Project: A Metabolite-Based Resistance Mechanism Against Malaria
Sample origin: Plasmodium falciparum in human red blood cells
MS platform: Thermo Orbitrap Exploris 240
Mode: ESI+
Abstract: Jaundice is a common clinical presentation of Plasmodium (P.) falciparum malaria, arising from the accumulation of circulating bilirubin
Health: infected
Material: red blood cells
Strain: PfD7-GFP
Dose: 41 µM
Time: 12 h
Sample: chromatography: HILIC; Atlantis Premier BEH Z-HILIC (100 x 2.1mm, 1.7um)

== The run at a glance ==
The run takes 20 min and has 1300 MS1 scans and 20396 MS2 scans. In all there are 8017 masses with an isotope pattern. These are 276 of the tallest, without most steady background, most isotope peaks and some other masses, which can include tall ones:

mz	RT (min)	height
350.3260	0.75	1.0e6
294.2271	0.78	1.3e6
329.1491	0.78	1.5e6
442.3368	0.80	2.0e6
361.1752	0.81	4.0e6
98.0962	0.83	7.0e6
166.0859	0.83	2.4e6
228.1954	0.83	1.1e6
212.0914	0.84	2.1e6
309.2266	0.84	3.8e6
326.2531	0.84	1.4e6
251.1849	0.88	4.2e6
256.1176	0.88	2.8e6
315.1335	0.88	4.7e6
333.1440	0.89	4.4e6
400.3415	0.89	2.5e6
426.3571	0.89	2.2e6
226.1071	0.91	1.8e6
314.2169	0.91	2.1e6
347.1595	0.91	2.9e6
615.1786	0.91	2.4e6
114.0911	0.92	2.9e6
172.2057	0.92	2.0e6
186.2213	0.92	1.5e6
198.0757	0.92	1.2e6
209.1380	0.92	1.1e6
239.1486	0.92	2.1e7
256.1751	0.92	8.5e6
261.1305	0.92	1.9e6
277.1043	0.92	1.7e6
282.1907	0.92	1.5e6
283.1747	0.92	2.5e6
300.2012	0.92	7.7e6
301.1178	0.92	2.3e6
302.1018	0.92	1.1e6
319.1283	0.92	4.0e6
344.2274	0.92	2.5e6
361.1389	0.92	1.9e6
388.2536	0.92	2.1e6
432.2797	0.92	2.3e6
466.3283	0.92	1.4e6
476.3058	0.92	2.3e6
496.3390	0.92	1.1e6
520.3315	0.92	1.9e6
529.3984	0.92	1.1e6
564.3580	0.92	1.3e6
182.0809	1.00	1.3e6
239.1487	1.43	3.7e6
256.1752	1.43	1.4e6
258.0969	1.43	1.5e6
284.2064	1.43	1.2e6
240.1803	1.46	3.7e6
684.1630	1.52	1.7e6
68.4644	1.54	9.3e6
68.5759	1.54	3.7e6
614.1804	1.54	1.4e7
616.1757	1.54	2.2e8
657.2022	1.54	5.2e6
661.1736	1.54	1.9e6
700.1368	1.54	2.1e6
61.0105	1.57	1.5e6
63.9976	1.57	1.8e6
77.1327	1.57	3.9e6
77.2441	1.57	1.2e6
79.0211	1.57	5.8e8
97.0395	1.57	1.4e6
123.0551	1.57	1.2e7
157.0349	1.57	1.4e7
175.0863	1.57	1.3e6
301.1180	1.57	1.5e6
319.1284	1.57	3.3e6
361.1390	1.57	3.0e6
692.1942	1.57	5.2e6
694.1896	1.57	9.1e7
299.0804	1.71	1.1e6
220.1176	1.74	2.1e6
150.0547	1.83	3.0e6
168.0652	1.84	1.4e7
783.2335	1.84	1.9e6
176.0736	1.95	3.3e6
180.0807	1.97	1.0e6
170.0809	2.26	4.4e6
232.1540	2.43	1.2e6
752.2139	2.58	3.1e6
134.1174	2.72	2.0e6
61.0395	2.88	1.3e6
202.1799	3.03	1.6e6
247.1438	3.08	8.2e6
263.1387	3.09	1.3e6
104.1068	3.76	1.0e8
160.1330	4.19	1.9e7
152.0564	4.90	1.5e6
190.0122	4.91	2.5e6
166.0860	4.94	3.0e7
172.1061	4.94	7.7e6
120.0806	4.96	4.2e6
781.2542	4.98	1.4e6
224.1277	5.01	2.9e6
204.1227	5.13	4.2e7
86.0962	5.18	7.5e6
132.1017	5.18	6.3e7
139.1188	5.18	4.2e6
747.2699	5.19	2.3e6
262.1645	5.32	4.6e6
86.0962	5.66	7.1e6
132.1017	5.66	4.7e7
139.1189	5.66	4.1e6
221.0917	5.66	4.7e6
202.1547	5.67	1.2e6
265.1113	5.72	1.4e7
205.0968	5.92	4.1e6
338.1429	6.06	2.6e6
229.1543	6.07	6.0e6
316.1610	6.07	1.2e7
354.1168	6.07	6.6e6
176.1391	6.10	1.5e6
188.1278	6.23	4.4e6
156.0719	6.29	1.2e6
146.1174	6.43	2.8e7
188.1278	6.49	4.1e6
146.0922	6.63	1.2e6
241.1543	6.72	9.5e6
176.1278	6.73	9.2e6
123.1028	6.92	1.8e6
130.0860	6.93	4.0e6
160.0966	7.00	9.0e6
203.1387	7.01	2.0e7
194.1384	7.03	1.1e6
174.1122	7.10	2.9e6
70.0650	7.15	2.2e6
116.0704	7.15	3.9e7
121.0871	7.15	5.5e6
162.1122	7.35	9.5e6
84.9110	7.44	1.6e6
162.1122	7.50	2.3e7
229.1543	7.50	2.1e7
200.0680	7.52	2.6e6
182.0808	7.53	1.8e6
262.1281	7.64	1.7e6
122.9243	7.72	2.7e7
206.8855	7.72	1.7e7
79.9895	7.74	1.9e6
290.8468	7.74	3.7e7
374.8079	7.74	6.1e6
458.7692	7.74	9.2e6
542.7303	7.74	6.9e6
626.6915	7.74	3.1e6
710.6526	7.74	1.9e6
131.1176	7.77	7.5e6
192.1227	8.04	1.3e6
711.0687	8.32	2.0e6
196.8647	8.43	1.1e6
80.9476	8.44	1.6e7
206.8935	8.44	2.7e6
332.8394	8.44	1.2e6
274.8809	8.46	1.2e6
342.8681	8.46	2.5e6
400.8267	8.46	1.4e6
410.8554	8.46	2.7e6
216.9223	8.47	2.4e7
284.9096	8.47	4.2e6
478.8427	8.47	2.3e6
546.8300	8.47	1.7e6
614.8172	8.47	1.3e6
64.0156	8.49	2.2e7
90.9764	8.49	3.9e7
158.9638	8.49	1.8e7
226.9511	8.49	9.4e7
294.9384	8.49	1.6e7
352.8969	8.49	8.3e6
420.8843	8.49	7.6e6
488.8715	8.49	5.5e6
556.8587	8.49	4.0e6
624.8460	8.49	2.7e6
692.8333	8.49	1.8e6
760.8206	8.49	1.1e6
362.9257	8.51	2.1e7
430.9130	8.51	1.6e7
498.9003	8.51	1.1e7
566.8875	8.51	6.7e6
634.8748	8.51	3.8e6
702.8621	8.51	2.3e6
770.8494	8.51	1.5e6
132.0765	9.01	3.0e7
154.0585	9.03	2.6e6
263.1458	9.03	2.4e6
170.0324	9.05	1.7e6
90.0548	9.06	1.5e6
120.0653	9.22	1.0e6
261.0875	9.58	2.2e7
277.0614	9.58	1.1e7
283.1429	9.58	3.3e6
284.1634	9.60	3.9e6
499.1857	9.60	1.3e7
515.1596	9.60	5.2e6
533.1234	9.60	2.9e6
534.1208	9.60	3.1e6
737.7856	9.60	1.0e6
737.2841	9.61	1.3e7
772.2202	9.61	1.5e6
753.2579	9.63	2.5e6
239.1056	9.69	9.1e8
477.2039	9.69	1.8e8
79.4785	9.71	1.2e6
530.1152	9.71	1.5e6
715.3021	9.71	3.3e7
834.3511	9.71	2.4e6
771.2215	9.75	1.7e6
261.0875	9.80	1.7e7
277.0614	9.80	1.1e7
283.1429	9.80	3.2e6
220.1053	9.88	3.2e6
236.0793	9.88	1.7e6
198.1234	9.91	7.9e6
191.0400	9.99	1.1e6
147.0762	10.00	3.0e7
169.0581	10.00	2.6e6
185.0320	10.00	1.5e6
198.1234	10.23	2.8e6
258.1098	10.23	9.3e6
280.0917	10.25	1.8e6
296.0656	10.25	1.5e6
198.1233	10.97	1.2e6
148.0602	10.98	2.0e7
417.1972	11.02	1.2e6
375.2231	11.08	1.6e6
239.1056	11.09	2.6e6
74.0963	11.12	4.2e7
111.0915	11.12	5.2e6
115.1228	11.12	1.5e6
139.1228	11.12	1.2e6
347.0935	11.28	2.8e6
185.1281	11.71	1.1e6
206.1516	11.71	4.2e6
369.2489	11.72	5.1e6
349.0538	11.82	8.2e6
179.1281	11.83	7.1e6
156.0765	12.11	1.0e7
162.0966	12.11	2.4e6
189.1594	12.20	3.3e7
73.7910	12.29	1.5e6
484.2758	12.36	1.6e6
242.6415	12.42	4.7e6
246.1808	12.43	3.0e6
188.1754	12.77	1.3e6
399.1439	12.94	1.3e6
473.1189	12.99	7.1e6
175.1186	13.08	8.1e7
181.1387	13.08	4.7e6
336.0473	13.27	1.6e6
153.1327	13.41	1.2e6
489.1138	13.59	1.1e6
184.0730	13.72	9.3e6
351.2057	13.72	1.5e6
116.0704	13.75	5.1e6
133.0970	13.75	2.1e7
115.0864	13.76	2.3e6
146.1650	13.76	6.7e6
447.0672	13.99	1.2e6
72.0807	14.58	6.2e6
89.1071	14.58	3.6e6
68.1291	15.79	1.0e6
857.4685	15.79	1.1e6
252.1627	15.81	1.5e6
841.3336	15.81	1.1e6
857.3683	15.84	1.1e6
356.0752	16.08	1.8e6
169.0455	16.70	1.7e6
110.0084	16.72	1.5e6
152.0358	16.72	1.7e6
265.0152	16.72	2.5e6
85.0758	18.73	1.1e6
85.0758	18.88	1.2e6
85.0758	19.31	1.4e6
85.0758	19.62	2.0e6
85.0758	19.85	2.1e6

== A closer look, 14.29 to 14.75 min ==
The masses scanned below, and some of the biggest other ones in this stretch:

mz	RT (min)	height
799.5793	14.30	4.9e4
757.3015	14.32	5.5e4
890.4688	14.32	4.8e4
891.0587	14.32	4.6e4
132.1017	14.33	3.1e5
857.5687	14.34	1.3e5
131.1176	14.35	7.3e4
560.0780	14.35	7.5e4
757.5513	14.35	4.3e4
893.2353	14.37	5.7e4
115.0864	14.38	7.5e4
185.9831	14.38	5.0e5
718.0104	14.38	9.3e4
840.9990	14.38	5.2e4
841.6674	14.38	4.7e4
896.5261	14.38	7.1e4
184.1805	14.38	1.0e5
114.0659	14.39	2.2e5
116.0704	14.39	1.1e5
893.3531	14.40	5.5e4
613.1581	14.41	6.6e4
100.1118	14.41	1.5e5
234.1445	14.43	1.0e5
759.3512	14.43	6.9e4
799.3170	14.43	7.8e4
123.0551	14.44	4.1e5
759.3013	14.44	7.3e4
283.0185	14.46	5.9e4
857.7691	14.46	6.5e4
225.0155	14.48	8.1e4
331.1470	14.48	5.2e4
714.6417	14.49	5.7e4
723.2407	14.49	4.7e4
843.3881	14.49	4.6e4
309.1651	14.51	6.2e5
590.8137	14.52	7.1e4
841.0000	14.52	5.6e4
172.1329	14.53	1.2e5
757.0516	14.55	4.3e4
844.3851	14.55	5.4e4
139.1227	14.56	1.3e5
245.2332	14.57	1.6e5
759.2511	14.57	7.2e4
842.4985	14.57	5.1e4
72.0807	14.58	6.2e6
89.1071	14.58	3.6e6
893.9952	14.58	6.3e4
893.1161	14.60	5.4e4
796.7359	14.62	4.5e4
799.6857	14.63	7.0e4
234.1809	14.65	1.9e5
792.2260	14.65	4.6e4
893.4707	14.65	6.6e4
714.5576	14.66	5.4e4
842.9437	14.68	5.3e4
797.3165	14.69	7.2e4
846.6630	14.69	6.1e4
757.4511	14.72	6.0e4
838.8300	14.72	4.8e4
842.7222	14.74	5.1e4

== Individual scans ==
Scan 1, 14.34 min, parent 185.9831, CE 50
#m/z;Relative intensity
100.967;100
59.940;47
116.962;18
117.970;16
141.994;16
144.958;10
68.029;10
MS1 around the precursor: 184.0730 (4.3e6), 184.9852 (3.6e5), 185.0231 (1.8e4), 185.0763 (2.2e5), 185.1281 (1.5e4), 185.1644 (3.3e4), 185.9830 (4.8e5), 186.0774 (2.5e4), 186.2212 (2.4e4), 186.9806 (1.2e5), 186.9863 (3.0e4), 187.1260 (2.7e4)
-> Likely inorganic or metal-containing ion.

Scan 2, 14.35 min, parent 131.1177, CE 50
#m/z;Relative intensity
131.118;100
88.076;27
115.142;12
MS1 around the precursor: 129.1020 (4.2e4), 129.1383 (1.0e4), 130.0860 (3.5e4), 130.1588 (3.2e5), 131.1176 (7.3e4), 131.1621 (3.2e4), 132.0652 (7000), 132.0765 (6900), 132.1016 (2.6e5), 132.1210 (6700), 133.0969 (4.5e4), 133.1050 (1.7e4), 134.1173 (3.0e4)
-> C6H15N2O+; most likely C6H14N2O as [M+H]+. No structure assigned. A better scan would help confirm this.
Fragment ions:
131.118 = C6H15N2O+ (precursor)
88.076 = C4H10NO+ (C2H5N lost)
Possible structures for C6H14N2O [M+H]+ (probability):
1-Piperazineethanol, OCCN1CCNCC1: 23%
none of these: 77%

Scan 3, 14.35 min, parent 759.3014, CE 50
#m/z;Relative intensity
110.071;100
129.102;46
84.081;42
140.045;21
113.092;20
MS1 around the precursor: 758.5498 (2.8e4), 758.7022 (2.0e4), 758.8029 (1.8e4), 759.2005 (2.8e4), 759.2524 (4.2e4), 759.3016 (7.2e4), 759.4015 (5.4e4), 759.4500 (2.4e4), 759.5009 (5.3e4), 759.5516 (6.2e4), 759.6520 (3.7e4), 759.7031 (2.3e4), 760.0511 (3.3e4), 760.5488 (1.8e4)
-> Unknown. The spectrum may be mixed.

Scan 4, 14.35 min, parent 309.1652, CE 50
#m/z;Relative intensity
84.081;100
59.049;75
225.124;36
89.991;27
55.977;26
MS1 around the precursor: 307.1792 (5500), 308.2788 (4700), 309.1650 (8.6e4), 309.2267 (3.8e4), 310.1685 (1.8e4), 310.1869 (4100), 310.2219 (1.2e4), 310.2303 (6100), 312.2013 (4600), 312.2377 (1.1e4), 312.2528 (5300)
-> The ion is C12H25N2O7+. A better scan would help confirm this.
Fragment ions:
225.124 = C11H17N2O3+
84.081 = C5H10N+
59.049 = C3H7O+
Possible structures for C12H24N2O7 [M+H]+ (probability):
fructosyl-lysine, NC(CCCCNCC(=O)C(O)C(O)C(O)CO)C(=O)O: 27%
none of these: 73%

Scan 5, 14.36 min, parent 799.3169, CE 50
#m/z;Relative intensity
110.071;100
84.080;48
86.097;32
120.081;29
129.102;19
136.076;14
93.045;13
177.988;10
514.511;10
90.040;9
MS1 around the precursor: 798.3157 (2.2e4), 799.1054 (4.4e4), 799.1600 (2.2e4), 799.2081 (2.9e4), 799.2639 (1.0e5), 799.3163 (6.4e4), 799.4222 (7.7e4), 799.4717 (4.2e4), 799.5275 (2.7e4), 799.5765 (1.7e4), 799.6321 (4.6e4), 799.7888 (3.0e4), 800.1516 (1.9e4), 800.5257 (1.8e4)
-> Unassigned. The spectrum may be mixed.

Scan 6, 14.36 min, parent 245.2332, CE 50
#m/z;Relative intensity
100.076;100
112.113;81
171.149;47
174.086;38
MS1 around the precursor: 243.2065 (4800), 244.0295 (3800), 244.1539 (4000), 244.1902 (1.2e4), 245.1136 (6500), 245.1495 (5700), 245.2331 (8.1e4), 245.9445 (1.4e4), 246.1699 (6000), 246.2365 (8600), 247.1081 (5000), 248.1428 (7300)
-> [M+H]+ of C12H28N4O; best candidate, uncertain: N1-acetylspermine, CC(=O)NCCCNCCCCNCCCN.
Fragment ions:
171.149 = C9H19N2O+ (C3H10N2 lost)
112.113 = C7H14N+
100.076 = C5H10NO+
Possible structures for C12H28N4O [M+H]+ (probability):
N1-acetylspermine, CC(=O)NCCCNCCCCNCCCN: 62%
CC(=O)NCCCCNCCCNCCCN: 26%
none of these: 12%

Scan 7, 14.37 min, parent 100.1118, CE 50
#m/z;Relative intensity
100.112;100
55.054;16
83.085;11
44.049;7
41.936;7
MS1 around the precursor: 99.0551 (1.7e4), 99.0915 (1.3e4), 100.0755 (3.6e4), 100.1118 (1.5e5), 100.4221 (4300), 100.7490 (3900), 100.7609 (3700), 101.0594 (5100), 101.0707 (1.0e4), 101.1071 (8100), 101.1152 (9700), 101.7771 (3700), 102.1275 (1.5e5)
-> C6H14N+; most likely C6H13N as [M+H]+. No structure assigned.
Fragment ions:
100.112 = C6H14N+ (precursor)
83.085 = C6H11+ (NH3 lost)
55.054 = C4H7+ (C2H7N lost)
44.049 = C2H6N+ (C4H8 lost)
Possible structures for C6H13N [M+H]+ (probability):
1,2-dimethylcyclobutan-1-amine, CC1CCC1(C)N: 15%
Cyclohexylamine, NC1CCCCC1: 6%
Hexamethyleneimine, C1CCCNCC1: 6%
none of these: 73%

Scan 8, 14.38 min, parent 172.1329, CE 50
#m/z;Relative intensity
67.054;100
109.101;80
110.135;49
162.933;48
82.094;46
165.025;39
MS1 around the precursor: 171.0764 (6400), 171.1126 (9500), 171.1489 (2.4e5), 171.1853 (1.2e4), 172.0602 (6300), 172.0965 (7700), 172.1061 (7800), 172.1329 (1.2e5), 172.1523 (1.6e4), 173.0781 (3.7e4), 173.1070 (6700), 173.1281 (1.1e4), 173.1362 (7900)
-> The ion is C9H18NO2+. Much of the strong signal is not assigned to this ion.

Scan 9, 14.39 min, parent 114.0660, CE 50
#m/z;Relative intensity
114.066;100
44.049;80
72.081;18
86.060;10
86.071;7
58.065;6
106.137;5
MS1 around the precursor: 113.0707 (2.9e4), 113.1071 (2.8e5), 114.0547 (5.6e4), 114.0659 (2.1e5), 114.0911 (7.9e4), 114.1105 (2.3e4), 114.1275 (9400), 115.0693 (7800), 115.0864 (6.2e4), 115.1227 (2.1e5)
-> [M+H]+ of C4H7N3O, probably Creatinine, CN1CC(=O)NC1=N. Class: Carboxylic acids and derivatives.
Fragment ions:
114.066 = C4H8N3O+ (precursor)
86.071 = C3H8N3+ (CO lost)
58.065 = C3H8N+ (CN2O lost)
44.049 = C2H6N+ (C2H2N2O lost)
Possible structures for C4H7N3O [M+H]+ (probability):
Creatinine, CN1CC(=O)NC1=N: 87%
none of these: 13%

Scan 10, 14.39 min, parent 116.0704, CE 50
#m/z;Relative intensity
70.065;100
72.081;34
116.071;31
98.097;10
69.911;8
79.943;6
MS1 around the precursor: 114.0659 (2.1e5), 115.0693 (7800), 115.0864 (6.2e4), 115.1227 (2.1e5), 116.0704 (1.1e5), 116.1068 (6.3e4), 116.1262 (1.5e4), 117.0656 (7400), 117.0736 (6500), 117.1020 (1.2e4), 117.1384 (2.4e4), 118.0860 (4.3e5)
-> C5H10NO2+; most likely C5H9NO2 as [M+H]+. No structure assigned. Class: Carboxylic acids and derivatives.
Fragment ions:
116.071 = C5H10NO2+ (precursor)
72.081 = C4H10N+ (CO2 lost)
70.065 = C4H8N+ (CH2O2 lost)
Possible structures for C5H9NO2 [M+H]+ (probability):
Proline, O=C(O)C1CCCN1: 34%
none of these: 66%

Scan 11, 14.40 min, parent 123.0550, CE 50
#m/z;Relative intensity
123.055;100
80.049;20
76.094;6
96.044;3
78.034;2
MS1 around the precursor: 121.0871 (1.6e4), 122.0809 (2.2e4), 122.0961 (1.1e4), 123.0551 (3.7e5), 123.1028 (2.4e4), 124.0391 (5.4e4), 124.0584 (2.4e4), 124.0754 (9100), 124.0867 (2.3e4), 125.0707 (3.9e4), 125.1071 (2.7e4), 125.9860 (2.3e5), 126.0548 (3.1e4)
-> C6H7N2O+; most likely C6H6N2O as [M+H]+. No structure assigned.
Fragment ions:
123.055 = C6H7N2O+ (precursor)
96.044 = C5H6NO+ (HCN lost)
80.049 = C5H6N+ (HNCO lost)
78.034 = C5H4N+ (CH3NO lost)
Possible structures for C6H6N2O [M+H]+ (probability):
Nicotinamide, NC(=O)c1cccnc1: 48%
Isonicotinamide, NC(=O)c1ccncc1: 15%
none of these: 37%

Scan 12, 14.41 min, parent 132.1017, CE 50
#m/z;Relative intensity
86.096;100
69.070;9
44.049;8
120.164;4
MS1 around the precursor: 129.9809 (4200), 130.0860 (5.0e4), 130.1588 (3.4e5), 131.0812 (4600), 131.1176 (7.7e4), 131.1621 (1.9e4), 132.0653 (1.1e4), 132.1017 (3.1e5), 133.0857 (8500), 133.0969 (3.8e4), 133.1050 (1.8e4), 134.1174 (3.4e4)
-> [M+H]+ of C6H13NO2; probably Leucine, CC(C)CC(N)C(=O)O or a near isomer. Class: Carboxylic acids and derivatives.
Fragment ions:
86.096 = C5H12N+ (CH2O2 lost)
69.070 = C5H9+ (CH5NO2 lost)
44.049 = C2H6N+ (C4H8O2 lost)

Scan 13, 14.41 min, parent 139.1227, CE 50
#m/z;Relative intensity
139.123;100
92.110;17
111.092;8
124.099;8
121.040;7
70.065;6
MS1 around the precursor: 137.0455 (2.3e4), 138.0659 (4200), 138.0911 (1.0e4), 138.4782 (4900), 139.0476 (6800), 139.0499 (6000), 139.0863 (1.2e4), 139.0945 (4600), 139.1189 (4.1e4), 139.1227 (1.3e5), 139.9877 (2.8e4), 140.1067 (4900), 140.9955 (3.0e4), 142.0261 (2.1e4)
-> C8H15N2+; most likely C8H14N2 as [M+H]+. No structure assigned.

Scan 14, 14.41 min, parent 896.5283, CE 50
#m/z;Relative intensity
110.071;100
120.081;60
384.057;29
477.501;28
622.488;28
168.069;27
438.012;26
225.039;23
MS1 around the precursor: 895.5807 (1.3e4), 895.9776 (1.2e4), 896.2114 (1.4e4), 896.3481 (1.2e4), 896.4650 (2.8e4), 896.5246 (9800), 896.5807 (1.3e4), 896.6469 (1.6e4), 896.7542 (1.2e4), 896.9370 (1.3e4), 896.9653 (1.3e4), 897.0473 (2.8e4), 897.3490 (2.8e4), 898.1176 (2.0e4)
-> Unassigned. The spectrum may be mixed.

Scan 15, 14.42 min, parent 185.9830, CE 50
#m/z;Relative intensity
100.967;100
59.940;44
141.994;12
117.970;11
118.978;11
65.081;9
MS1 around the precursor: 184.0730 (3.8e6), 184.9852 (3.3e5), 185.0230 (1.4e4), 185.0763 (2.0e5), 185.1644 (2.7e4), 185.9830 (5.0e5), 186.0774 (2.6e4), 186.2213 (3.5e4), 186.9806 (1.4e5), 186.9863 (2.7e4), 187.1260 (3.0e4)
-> Likely inorganic or metal-containing ion.

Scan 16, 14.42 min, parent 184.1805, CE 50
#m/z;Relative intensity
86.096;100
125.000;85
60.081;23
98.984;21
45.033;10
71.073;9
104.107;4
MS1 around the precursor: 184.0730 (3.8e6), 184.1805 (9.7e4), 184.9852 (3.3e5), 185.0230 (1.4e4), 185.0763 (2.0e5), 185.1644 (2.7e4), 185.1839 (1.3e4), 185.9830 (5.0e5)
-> Tentative composition C10H22N3+. The spectrum may be mixed.
Fragment ions:
86.096 = C5H12N+ (C5H10N2 lost)
60.081 = C3H10N+

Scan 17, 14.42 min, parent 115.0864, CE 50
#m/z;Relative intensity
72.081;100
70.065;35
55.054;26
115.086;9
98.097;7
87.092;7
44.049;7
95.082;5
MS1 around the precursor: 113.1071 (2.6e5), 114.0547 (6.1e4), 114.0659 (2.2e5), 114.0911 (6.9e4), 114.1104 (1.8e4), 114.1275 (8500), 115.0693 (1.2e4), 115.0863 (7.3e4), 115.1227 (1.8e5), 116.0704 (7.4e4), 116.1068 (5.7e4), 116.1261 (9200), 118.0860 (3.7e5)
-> C5H11N2O+; most likely C5H10N2O as [M+H]+. No structure assigned. The spectrum may be mixed.
Fragment ions:
115.086 = C5H11N2O+ (precursor)
87.092 = C4H11N2+ (CO lost)
72.081 = C4H10N+ (HNCO lost)
70.065 = C4H8N+ (CH3NO lost)
55.054 = C4H7+ (CH4N2O lost)
44.049 = C2H6N+ (C3H5NO lost)

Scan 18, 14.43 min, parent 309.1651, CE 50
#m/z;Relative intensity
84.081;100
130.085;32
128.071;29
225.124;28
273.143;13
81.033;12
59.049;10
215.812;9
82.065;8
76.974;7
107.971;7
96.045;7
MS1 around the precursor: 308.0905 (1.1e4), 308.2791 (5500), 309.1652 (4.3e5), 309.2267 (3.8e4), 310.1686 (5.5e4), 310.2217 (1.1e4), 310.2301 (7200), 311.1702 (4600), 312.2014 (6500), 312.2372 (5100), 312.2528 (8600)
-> [M+H]+ of C12H24N2O7; best candidate, uncertain: fructosyl-lysine, NC(CCCCNCC(=O)C(O)C(O)C(O)CO)C(=O)O. Class: Carboxylic acids and derivatives.
Fragment ions:
130.085 = C6H12NO2+
128.071 = C6H10NO2+
96.045 = C5H6NO+
84.081 = C5H10N+
82.065 = C5H8N+
81.033 = C5H5O+
59.049 = C3H7O+
Possible structures for C12H24N2O7 [M+H]+ (probability):
fructosyl-lysine, NC(CCCCNCC(=O)C(O)C(O)C(O)CO)C(=O)O: 68%
none of these: 32%

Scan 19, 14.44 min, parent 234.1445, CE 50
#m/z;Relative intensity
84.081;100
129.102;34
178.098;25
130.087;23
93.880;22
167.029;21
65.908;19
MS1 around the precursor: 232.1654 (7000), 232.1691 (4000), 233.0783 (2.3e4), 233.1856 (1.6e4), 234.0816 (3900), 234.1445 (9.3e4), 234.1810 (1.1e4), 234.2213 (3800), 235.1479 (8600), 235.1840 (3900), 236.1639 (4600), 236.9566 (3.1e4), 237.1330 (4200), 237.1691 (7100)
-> C9H20N3O4+; most likely C9H19N3O4 as [M+H]+. No structure assigned. Class: Carboxylic acids and derivatives.
Fragment ions:
130.087 = C6H12NO2+
129.102 = C6H13N2O+
84.081 = C5H10N+
Possible structures for C9H19N3O4 [M+H]+ (probability):
Seryl-lysine, NCCCCC(NC(=O)C(N)CO)C(=O)O: 32%
Lysyl-serine, NCCCCC(N)C(=O)NC(CO)C(=O)O: 5%
none of these: 63%

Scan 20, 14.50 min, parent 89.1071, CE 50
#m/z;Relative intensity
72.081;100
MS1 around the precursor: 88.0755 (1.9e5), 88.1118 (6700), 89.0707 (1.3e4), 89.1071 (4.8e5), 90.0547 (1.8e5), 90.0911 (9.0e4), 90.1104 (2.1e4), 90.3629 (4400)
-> C4H13N2+; most likely C4H12N2 as [M+H]+. No structure assigned. Class: Organonitrogen compounds.
Fragment ions:
72.081 = C4H10N+ (NH3 lost)
Possible structures for C4H12N2 [M+H]+ (probability):
Putrescine, NCCCCN: 34%
N-Ethylethylenediamine, CCNCCN: 4%
1,1-Dimethylethylenediamine, CN(C)CCN: 3%
none of these: 59%

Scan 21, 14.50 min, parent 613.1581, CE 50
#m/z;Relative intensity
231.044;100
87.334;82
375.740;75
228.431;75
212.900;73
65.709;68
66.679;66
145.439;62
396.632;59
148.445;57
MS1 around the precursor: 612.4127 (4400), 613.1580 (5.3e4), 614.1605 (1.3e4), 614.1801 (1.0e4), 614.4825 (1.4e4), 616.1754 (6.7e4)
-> Tentative composition C21H34NaO19+. Much of the strong signal is not assigned to this ion.

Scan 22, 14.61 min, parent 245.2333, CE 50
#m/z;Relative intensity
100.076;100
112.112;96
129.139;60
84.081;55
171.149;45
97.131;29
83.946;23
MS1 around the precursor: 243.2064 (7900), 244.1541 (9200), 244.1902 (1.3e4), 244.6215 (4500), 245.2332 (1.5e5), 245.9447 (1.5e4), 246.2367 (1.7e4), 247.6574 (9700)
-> N1-acetylspermine, C12H28N4O, [M+H]+, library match (level 2). SMILES N(CCCN)CCCCNCCCNC(C)=O Regioisomers cannot be ruled out by MS2. (Carboxylic acids and derivatives).
Fragment ions:
171.149 = C9H19N2O+ (*CCCCNCCCNC(C)=O)
129.139 = C7H17N2+ (*CCCCNCCCN)
112.112 = C7H14N+
100.076 = C5H10NO+ (*CCCNC(C)=O)
84.081 = C5H10N+

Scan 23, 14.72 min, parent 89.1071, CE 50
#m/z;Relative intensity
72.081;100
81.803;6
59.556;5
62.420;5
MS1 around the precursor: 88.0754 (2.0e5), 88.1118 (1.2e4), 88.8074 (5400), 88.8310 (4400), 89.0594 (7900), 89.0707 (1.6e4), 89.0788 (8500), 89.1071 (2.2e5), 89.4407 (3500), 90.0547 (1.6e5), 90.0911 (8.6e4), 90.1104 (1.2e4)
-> C4H13N2+; most likely C4H12N2 as [M+H]+. No structure assigned. Class: Organonitrogen compounds. A better scan would help confirm this.
Fragment ions:
72.081 = C4H10N+ (NH3 lost)
Possible structures for C4H12N2 [M+H]+ (probability):
Putrescine, NCCCCN: 32%
1,1-Dimethylethylenediamine, CN(C)CCN: 4%
none of these: 64%

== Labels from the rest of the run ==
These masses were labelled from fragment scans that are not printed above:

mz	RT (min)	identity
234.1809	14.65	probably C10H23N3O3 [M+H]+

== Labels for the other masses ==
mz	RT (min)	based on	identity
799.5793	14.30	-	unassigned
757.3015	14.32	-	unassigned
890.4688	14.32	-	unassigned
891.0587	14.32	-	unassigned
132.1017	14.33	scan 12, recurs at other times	likely Leucine or an isomer, C6H13NO2 [M+H]+ (perhaps background, or a peak's tail)
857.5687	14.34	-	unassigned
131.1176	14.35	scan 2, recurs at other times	probably C6H14N2O [M+H]+ (perhaps background, or a peak's tail)
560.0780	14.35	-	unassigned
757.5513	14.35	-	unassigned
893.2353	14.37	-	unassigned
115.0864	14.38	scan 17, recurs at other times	probably C5H10N2O [M+H]+ (the spectrum may be mixed) (perhaps background, or a peak's tail)
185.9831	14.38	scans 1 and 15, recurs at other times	probably an inorganic or metal-containing ion (perhaps background, or a peak's tail)
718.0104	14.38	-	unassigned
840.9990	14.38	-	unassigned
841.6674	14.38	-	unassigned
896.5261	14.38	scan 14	unassigned
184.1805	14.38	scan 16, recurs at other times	tentatively C10H22N3+ (the spectrum may be mixed) (perhaps background, or a peak's tail)
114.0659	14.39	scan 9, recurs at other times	likely Creatinine, C4H7N3O [M+H]+ (perhaps background, or a peak's tail)
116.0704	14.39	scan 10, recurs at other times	probably C5H9NO2 [M+H]+ (perhaps background, or a peak's tail)
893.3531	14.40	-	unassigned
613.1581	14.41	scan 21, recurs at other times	tentatively C21H34NaO19+ (the spectrum may be mixed) (perhaps background, or a peak's tail)
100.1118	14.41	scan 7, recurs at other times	probably C6H13N [M+H]+ (perhaps background, or a peak's tail)
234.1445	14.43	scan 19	probably C9H19N3O4 [M+H]+
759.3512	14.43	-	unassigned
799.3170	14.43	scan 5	unassigned
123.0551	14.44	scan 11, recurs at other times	probably C6H6N2O [M+H]+ (perhaps background, or a peak's tail)
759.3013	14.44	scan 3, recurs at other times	unassigned (perhaps background, or a peak's tail)
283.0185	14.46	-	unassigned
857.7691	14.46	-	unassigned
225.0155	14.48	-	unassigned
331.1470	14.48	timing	probably [M+Na]+ of the molecule that gives 309.1651 (tentatively fructosyl-lysine)
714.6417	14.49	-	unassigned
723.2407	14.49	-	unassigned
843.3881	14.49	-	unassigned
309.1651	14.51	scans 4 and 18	tentatively fructosyl-lysine, C12H24N2O7 [M+H]+
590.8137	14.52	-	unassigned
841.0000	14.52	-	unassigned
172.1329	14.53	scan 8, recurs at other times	probably C9H18NO2+ (the spectrum may be mixed) (perhaps background, or a peak's tail)
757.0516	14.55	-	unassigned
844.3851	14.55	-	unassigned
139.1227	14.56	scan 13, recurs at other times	probably C8H14N2 [M+H]+ (perhaps background, or a peak's tail)
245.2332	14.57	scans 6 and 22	putatively N1-acetylspermine, C12H28N4O [M+H]+
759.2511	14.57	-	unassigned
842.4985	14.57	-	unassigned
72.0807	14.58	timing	probably [M+H-NH3]+ of the molecule that gives 89.1071 (C4H12N2)
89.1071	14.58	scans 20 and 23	probably C4H12N2 [M+H]+
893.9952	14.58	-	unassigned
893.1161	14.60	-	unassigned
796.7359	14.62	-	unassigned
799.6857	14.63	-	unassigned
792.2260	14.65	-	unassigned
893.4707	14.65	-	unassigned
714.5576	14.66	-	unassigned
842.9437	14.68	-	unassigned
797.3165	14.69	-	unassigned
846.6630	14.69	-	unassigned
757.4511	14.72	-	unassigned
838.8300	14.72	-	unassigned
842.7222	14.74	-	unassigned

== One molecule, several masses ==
- At 14.51 min, 2 masses probably come from one molecule, tentatively fructosyl-lysine (C12H24N2O7): 309.1651 [M+H]+ and 331.1470 [M+Na]+.
- At 14.58 min, 2 masses probably come from one molecule, C4H12N2: 89.1071 [M+H]+ and 72.0807 [M+H-NH3]+.